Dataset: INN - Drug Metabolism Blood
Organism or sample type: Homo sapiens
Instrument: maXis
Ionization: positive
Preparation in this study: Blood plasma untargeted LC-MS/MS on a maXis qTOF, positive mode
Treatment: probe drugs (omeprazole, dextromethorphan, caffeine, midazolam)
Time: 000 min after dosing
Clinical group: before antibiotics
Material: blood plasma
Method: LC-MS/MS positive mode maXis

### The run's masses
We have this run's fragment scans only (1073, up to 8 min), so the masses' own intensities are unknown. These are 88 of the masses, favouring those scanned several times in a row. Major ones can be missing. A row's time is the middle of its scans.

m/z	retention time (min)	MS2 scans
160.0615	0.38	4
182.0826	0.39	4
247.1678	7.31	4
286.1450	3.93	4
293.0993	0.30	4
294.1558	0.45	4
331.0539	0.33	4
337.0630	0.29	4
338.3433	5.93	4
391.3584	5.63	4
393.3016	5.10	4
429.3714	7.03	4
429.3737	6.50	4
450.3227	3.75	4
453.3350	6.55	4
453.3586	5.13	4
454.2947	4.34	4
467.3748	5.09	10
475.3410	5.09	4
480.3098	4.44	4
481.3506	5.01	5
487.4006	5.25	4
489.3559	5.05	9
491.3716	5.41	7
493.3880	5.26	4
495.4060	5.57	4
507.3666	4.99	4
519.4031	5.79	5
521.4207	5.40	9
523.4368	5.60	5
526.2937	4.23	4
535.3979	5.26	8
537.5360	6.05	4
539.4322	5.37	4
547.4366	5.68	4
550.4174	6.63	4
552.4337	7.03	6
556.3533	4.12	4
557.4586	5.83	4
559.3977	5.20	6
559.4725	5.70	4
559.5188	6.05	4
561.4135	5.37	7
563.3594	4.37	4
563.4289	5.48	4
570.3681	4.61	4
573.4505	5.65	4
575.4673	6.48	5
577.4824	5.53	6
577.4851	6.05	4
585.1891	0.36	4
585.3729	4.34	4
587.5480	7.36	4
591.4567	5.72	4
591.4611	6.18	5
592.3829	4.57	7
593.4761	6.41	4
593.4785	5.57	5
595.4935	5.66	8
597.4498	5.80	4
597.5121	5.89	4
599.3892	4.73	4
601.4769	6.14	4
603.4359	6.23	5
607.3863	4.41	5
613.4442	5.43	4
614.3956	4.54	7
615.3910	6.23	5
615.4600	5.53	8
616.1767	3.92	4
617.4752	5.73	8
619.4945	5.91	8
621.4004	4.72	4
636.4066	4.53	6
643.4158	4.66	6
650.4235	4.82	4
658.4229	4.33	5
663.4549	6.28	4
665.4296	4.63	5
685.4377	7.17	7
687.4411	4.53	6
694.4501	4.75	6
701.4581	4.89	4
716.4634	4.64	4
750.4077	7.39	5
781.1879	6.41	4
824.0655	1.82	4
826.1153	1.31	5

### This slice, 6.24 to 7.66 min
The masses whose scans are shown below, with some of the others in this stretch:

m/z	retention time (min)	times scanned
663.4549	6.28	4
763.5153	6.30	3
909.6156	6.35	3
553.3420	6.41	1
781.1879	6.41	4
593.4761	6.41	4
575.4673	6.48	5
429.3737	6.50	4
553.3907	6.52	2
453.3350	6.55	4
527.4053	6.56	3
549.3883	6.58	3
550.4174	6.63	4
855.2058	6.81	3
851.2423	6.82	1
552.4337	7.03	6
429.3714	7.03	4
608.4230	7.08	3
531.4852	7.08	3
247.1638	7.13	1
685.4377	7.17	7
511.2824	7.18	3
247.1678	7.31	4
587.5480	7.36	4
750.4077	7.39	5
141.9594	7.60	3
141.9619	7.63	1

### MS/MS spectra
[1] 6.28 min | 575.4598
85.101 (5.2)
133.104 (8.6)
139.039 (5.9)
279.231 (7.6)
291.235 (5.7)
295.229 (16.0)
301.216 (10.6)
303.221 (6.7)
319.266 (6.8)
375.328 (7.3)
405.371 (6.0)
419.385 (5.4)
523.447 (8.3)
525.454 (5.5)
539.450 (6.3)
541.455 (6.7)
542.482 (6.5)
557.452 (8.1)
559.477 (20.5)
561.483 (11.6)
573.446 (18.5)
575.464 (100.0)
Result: Neutral losses: H2O to 557.452. Small ions: 85.101 C6H13+.

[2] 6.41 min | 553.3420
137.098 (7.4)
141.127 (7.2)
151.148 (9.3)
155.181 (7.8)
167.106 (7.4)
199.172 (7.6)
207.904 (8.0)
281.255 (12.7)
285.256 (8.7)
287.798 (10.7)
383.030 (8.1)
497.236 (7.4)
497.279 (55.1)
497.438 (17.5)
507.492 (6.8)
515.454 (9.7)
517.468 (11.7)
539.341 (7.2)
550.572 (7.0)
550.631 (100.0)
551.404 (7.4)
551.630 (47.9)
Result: Neutral losses: C4H8 to 497.279. Small ions: 155.181 C11H23+.

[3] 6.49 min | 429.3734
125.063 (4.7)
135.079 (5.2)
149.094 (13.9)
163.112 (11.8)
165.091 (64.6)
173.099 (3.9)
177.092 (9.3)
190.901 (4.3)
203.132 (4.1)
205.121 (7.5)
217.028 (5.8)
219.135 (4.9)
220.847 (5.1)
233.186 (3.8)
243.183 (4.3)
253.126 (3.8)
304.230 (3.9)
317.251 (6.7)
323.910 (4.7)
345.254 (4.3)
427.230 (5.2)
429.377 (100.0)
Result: The ion is C29H49O2+.
Peak formulas, by exact mass: 135.079: C9H11O+ | 163.112: C11H15O+ | 165.091: C10H13O2+ | 177.092: C11H13O2+ | 205.121: C13H17O2+ | 317.251: C21H33O2+ | 429.377: precursor

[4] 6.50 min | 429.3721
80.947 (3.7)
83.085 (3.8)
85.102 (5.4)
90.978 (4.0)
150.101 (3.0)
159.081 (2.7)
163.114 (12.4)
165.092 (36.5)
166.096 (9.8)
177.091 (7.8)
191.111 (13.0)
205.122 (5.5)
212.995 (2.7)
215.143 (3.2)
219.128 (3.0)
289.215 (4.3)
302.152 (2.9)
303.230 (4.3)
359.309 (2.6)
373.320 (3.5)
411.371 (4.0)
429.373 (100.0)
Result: The ion is C29H49O2+.
Peak formulas, by exact mass: 83.085: C6H11+ | 85.102: C6H13+ | 159.081: C11H11O+ | 163.114: C11H15O+ | 165.092: C10H13O2+ | 177.091: C11H13O2+ | 205.122: C13H17O2+ | 215.143: C15H19O+ | 289.215: C19H29O2+ | 303.230: C20H31O2+ | 429.373: precursor

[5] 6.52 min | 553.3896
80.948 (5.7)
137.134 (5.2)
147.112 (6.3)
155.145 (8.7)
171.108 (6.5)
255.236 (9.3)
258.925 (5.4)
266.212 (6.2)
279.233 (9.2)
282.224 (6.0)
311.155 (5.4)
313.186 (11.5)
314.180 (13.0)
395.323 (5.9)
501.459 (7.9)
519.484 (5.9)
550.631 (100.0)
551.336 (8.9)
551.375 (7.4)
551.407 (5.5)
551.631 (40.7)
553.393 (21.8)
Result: Small ions: 147.112 C6H15N2O2+, 137.134 C10H17+.

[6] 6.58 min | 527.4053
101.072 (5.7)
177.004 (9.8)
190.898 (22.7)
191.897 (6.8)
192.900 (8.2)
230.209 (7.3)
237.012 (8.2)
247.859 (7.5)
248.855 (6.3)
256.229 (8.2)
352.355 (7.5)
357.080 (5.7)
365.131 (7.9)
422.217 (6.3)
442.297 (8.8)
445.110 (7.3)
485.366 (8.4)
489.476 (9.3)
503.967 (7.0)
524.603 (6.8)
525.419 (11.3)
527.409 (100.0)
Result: Small ions: 101.072 C4H9N2O+.

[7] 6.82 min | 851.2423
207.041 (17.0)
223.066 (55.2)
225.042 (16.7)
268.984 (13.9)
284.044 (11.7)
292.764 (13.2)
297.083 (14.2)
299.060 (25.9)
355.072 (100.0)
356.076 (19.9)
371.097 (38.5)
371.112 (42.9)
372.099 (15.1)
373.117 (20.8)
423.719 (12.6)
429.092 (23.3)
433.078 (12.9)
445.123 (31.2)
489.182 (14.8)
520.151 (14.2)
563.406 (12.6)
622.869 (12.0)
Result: Likely siloxane background ion. This scan alone may not settle the call.

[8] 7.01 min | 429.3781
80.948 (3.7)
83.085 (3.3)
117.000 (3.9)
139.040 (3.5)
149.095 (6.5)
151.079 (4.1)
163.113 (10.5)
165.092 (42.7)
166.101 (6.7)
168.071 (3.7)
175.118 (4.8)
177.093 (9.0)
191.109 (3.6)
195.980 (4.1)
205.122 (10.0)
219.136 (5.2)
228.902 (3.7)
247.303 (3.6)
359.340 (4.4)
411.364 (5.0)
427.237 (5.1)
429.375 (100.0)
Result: The ion is C29H49O2+. This scan alone may not settle the call.
Peak formulas, by exact mass: 83.085: C6H11+ | 149.095: C10H13O+ | 163.113: C11H15O+ | 165.092: C10H13O2+ | 177.093: C11H13O2+ | 205.122: C13H17O2+ | 219.136: C14H19O2+ | 411.364: C29H47O+ loss of H2O | 429.375: precursor

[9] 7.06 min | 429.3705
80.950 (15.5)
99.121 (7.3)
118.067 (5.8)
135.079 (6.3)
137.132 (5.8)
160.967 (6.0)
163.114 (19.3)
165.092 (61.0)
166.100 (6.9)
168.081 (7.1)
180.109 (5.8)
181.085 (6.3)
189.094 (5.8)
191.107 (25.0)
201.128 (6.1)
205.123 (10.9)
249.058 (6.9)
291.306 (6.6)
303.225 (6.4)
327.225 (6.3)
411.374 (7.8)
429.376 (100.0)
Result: Tentative composition C29H49O2+.
Peak formulas, by exact mass: 135.079: C9H11O+ | 137.132: C10H17+ | 165.092: C10H13O2+ | 191.107: C12H15O2+ | 201.128: C14H17O+ | 205.123: C13H17O2+ | 291.306: C21H39+ | 429.376: precursor

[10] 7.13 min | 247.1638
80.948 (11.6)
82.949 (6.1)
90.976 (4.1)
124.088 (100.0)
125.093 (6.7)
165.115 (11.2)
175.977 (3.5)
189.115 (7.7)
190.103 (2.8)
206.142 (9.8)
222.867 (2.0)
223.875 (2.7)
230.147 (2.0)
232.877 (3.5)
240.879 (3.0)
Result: The ion is C12H19N6+.
Peak formulas, by exact mass: 124.088: C6H10N3+ | 165.115: C8H13N4+ loss of C4H6N2 | 189.115: C10H13N4+ loss of C2H6N2 | 206.142: C10H16N5+ loss of C2H3N

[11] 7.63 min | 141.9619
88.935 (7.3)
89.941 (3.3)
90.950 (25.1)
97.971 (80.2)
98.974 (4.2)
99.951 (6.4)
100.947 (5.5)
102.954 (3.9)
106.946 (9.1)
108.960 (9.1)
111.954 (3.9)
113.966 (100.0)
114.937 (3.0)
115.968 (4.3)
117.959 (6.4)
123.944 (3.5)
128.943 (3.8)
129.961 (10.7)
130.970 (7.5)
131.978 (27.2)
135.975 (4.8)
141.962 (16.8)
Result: Likely inorganic or metal-containing ion.

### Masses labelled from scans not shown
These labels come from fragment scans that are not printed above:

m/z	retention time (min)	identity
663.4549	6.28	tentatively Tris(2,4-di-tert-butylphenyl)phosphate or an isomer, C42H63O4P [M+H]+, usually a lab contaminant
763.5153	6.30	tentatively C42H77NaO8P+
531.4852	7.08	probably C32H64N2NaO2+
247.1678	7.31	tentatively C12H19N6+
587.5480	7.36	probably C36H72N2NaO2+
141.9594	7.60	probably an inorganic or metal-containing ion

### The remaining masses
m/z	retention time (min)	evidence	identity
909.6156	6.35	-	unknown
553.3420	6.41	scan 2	unknown
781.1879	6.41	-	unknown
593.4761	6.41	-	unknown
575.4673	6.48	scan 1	unknown
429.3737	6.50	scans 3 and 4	C29H49O2+
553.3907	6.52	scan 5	unknown
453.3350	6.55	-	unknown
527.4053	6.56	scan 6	unknown
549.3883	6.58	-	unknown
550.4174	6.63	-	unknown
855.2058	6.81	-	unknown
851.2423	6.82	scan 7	probably a siloxane background ion
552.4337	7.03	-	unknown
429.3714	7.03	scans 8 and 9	probably C29H49O2+
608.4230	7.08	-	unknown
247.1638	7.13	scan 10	C12H19N6+
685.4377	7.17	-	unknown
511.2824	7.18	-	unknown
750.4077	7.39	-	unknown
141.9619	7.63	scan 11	probably an inorganic or metal-containing ion